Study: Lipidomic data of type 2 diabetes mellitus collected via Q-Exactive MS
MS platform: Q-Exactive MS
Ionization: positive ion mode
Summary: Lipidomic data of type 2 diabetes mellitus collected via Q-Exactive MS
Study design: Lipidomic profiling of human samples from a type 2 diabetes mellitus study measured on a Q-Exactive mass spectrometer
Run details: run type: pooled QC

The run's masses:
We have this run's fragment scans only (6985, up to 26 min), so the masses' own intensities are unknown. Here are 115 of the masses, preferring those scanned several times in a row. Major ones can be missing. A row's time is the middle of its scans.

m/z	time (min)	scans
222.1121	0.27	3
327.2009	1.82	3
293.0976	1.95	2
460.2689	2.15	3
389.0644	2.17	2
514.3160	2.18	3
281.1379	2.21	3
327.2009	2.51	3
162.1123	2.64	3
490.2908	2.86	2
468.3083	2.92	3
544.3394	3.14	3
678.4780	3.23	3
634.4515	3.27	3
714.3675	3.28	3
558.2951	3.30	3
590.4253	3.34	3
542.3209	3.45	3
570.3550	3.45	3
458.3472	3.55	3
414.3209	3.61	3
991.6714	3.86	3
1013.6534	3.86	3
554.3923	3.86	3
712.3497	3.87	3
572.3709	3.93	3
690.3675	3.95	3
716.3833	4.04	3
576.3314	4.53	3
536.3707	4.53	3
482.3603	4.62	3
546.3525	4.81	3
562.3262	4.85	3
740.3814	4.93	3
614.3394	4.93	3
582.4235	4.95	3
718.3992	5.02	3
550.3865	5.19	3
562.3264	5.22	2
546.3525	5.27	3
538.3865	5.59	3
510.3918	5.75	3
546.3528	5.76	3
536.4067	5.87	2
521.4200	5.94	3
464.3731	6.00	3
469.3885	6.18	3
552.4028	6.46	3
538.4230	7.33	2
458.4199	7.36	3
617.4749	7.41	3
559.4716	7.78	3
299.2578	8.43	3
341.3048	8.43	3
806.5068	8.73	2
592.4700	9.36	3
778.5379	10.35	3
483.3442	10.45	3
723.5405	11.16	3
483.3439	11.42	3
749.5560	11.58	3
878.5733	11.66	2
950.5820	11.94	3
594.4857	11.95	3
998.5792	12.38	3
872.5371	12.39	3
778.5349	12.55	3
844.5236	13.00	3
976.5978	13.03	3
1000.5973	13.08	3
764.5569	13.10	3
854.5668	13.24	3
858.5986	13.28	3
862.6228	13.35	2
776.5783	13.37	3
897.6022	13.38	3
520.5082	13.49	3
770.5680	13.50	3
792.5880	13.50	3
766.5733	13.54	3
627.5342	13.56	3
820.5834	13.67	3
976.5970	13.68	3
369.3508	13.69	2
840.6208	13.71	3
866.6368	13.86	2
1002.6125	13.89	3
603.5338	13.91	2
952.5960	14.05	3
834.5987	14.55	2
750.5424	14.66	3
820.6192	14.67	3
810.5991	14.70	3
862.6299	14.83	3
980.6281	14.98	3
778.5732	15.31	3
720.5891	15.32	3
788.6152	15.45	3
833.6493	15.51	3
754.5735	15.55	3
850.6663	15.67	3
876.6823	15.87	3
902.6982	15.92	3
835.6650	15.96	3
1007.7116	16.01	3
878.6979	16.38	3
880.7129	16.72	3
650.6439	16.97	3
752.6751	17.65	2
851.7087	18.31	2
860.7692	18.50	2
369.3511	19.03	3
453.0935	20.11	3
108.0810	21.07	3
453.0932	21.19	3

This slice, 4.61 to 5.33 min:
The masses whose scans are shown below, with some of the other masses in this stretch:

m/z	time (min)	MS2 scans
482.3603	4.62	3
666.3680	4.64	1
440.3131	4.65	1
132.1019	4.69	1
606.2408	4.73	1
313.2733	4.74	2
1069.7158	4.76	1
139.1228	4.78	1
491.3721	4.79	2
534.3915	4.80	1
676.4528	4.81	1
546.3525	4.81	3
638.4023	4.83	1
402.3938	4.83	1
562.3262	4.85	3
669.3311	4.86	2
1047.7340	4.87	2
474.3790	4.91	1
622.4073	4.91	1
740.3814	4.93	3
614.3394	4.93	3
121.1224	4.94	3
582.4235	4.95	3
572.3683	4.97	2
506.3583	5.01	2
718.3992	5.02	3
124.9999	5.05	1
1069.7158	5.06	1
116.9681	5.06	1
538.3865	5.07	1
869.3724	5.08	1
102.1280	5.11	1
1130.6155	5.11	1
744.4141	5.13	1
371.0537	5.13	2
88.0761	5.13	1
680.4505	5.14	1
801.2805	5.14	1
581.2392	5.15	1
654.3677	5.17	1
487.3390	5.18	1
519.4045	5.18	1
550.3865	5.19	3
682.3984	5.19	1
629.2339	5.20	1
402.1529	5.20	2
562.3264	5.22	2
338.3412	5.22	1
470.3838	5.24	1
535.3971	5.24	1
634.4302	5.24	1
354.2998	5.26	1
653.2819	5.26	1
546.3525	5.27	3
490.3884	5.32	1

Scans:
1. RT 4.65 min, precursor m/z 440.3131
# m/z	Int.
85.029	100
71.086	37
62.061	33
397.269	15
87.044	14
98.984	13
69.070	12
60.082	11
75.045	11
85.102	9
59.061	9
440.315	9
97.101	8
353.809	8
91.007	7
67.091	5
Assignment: Tentative formulas, best first: C21H47NO6P+, score 0.85. Under C21H47NO6P+: fragments: 98.984 H4O4P+, 97.101 C7H13+, 87.044 C4H7O2+, 85.102 C6H13+, 85.029 C4H5O2+, 75.045 C3H7O2+, 71.086 C5H11+, 69.070 C5H9+, 62.061 C2H8NO+, 60.082 C3H10N+.

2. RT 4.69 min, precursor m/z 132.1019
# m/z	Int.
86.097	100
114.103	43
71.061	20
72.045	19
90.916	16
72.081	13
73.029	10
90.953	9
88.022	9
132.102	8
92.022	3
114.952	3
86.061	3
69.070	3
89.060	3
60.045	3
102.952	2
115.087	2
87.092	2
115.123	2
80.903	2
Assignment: Likely formula C6H13NO2 ([M+H]+, ion C6H14NO2+). Likely class: Carboxylic acids and derivatives.
Structure candidates for C6H13NO2 [M+H]+, most likely first:
  Leucine, CC(C)CC(N)C(=O)O (0.09)
  Norleucine, CCCCC(N)C(=O)O (0.05)
  Isoleucine, CCC(C)C(N)C(=O)O (0.05)
  not listed (0.81)
Fragment ions:
  m/z 72.045 C3H6NO+ (loss of C3H8O)
  m/z 72.081 C4H10N+ (loss of C2H4O2)
  m/z 73.029 C3H5O2+ (loss of C3H9N)
  m/z 86.097 C5H12N+ (loss of CH2O2)
  m/z 132.102 C6H14NO2+ (precursor)

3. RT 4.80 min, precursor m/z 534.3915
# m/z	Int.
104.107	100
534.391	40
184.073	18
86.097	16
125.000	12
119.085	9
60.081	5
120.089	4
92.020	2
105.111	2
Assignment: The ion is C28H57NO6P+. Likely class: Glycerophospholipids.
Fragment ions:
  m/z 60.081 C3H10N+
  m/z 86.097 C5H12N+
  m/z 104.107 C5H14NO+
  m/z 119.085 C9H11+
  m/z 125.000 C2H6O4P+
  m/z 184.073 C5H15NO4P+
  m/z 534.391 C28H57NO6P+ (precursor)

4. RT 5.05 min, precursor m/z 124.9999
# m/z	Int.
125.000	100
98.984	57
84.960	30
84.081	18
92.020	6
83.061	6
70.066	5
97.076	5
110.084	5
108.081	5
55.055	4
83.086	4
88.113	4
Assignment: No annotation.

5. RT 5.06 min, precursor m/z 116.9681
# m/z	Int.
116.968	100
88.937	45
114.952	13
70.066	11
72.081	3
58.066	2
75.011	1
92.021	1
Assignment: Likely inorganic or metal-containing ion.

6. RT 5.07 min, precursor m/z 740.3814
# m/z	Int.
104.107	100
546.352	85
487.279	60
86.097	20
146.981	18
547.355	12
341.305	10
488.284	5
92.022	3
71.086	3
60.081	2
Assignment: Small ions: 104.107 C5H14NO+, 86.097 C5H12N+.

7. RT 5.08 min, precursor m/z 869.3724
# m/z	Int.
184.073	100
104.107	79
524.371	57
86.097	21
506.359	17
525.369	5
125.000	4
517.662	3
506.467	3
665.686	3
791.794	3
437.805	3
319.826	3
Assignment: Small ions: 104.107 C5H14NO+, 86.097 C5H12N+.

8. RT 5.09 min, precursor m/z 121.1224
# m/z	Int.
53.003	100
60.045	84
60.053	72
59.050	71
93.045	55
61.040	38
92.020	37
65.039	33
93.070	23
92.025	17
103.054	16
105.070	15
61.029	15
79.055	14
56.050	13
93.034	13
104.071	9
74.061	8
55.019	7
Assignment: No annotation.

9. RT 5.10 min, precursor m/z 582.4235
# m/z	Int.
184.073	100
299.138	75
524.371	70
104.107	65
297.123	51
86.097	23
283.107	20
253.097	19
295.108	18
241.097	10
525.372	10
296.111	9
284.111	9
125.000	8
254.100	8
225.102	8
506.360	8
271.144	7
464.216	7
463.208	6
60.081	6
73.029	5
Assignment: Small ions: 104.107 C5H14NO+, 86.097 C5H12N+, 73.029 C3H5O2+, 60.081 C3H10N+.

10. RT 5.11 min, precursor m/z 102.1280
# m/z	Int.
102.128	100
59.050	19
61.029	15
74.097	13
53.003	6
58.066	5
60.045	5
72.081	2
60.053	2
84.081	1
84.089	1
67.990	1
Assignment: Best ion formula, uncertain: C6H16N+.

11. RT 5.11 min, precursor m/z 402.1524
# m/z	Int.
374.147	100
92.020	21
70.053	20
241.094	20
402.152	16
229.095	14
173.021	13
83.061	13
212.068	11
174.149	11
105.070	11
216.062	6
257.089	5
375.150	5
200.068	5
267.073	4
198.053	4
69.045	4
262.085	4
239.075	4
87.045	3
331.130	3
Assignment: Small ions: 105.070 C8H9+, 83.061 C4H7N2+.

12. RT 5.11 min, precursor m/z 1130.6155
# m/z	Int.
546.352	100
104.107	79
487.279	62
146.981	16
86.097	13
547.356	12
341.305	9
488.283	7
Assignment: Small ions: 104.107 C5H14NO+, 86.097 C5H12N+.

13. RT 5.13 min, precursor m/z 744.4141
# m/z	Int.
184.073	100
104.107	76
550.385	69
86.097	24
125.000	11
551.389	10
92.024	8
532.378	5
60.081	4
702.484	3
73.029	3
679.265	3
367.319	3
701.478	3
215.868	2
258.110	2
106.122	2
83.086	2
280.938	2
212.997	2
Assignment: Small ions: 104.107 C5H14NO+, 86.097 C5H12N+.

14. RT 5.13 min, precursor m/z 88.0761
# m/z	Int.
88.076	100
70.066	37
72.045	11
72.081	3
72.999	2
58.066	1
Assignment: Mass differences fit H2O to 70.066. Small ions: 72.081 C4H10N+, 72.045 C3H6NO+, 70.066 C4H8N+.

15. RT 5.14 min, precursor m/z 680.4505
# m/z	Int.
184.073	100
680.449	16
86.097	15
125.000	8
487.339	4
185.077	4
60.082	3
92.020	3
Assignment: The ion is C34H67NO10P+.
Fragment ions:
  m/z 86.097 C5H12N+
  m/z 125.000 C2H6O4P+
  m/z 184.073 C5H15NO4P+
  m/z 487.339 C23H52O8P+ (loss of C11H15NO2)
  m/z 680.449 C34H67NO10P+ (precursor)

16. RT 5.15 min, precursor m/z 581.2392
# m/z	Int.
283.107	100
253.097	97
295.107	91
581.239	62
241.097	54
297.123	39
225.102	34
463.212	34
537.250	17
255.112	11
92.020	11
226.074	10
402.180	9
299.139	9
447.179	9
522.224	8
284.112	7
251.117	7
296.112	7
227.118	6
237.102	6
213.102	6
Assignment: Best ion formula, uncertain: C33H33N4O6+.

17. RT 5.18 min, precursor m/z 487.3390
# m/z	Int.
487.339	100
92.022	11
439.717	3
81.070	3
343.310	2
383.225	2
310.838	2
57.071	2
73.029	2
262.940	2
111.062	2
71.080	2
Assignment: Small ions: 81.070 C6H9+, 73.029 C3H5O2+.

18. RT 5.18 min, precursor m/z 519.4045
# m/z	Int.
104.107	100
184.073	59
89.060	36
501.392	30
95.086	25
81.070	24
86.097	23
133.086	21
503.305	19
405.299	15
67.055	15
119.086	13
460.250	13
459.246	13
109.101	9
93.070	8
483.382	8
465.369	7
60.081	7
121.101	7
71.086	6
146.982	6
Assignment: Small ions: 133.086 C6H13O3+, 121.101 C9H13+, 119.086 C9H11+, 109.101 C8H13+, 104.107 C5H14NO+, 95.086 C7H11+, 93.070 C7H9+, 89.060 C4H9O2+, 86.097 C5H12N+, 81.070 C6H9+, 67.055 C5H7+.

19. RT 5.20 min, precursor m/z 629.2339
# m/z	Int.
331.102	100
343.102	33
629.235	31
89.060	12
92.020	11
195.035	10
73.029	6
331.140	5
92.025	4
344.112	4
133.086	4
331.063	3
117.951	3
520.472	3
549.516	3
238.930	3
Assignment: Small ions: 89.060 C4H9O2+, 73.029 C3H5O2+.

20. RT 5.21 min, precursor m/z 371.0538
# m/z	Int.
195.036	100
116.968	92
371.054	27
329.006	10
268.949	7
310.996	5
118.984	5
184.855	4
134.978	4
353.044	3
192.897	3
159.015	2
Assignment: Likely metal adduct ion.

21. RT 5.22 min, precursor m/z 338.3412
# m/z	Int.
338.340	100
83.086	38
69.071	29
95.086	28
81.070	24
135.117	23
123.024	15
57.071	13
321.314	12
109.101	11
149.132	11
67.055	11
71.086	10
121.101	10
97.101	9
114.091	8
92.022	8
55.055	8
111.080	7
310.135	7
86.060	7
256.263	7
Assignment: Tentative formulas, best first: C22H44NO+, score 0.93. Top candidate: [M+H]+ of C22H43NO. Under C22H44NO+: assigned product ions: 256.263 C16H34NO+, 149.132 C11H17+, 135.117 C10H15+, 121.101 C9H13+, 114.091 C6H12NO+, 111.080 C7H11O+, 109.101 C8H13+, 97.101 C7H13+, 95.086 C7H11+, 86.060 C4H8NO+, 83.086 C6H11+, 81.070 C6H9+, 71.086 C5H11+, 69.071 C5H9+, 67.055 C5H7+, 57.071 C4H9+, 55.055 C4H7+.

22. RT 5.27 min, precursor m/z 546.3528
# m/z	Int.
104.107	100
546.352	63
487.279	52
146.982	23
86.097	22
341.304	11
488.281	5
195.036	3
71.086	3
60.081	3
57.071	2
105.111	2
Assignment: LPC 18:0, C26H54NO7P, [M+Na]+ (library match). Branching and the place of the chain on the backbone are not determined.
Fragment ions:
  m/z 57.071 C4H9+
  m/z 60.081 C3H10N+
  m/z 71.086 C5H11+
  m/z 86.097 C5H12N+
  m/z 104.107 C5H14NO+
  m/z 146.982 C2H5NaO4P+
  m/z 546.352 C26H54NNaO7P+ (precursor)

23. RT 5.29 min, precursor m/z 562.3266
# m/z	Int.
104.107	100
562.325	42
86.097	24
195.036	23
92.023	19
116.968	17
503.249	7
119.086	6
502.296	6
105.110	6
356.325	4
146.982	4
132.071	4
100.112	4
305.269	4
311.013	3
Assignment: Appears at about the same time as scan 22, and the two masses fit one molecule, C26H54NO7P, as [M+Na]+ there and [M+K]+ here. Tentatively the lipid LPC 18:0 (C26H54NO7P, [M+K]+).
Fragment ions:
  m/z 86.097 C5H12N+
  m/z 104.107 C5H14NO+
  m/z 119.086 C9H11+
  m/z 562.325 C26H54KNO7P+ (precursor)

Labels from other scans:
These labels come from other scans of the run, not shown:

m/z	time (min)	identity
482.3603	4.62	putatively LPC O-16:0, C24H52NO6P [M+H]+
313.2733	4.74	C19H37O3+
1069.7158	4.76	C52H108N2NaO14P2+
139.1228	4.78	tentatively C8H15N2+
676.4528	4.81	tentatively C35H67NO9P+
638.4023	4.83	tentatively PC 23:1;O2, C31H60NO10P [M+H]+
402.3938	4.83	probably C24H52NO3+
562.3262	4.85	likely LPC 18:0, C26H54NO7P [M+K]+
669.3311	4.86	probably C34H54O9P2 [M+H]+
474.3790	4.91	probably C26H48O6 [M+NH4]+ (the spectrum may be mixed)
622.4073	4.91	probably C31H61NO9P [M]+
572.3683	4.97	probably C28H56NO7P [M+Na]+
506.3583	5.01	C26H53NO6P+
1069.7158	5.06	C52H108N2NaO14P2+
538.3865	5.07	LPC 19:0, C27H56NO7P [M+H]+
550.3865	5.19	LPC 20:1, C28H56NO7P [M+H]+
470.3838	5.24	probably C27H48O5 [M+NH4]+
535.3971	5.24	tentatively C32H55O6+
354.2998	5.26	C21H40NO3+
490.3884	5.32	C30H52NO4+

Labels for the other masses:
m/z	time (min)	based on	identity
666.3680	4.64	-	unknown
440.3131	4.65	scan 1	unknown
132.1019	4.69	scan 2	probably C6H13NO2 [M+H]+
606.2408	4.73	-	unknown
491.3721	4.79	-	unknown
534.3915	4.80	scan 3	C28H57NO6P+
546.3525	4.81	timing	probably [M+Na]+ of the molecule that gives 562.3262 (likely LPC 18:0)
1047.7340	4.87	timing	probably [2M+H]+ of the molecule that gives 562.3262 (likely LPC 18:0)
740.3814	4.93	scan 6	unknown
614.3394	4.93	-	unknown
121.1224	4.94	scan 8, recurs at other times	unknown (perhaps background, or a peak's tail)
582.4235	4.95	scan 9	unknown
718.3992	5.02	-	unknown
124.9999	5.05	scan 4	unknown
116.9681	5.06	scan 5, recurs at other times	probably an inorganic or metal-containing ion (perhaps background, or a peak's tail)
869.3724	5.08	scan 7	unknown
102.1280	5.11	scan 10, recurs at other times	tentatively C6H16N+ (perhaps background, or a peak's tail)
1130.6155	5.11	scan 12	unknown
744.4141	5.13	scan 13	unknown
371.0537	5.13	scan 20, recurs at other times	probably a metal adduct ion (perhaps background, or a peak's tail)
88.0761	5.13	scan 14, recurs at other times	unknown (perhaps background, or a peak's tail)
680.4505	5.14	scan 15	C34H67NO10P+
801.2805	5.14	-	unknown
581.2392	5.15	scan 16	tentatively C33H33N4O6+
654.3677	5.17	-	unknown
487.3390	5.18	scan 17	unknown
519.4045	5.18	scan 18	unknown
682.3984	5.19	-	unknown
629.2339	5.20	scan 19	unknown
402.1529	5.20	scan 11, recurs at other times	unknown (perhaps background, or a peak's tail)
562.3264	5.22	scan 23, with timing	probably [M+K]+ of the molecule that gives 546.3525 (putatively LPC 18:0)
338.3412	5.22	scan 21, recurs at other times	unknown (perhaps background, or a peak's tail)
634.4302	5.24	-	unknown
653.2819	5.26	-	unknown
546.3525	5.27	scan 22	putatively LPC 18:0, C26H54NO7P [M+Na]+

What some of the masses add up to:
- At 4.85 min, 3 masses probably come from one molecule, likely LPC 18:0 (C26H54NO7P): 562.3262 [M+K]+, 546.3525 [M+Na]+ and 1047.7340 [2M+H]+.
- At 5.27 min, 2 masses probably come from one molecule, putatively LPC 18:0 (C26H54NO7P): 546.3525 [M+Na]+ and 562.3264 [M+K]+.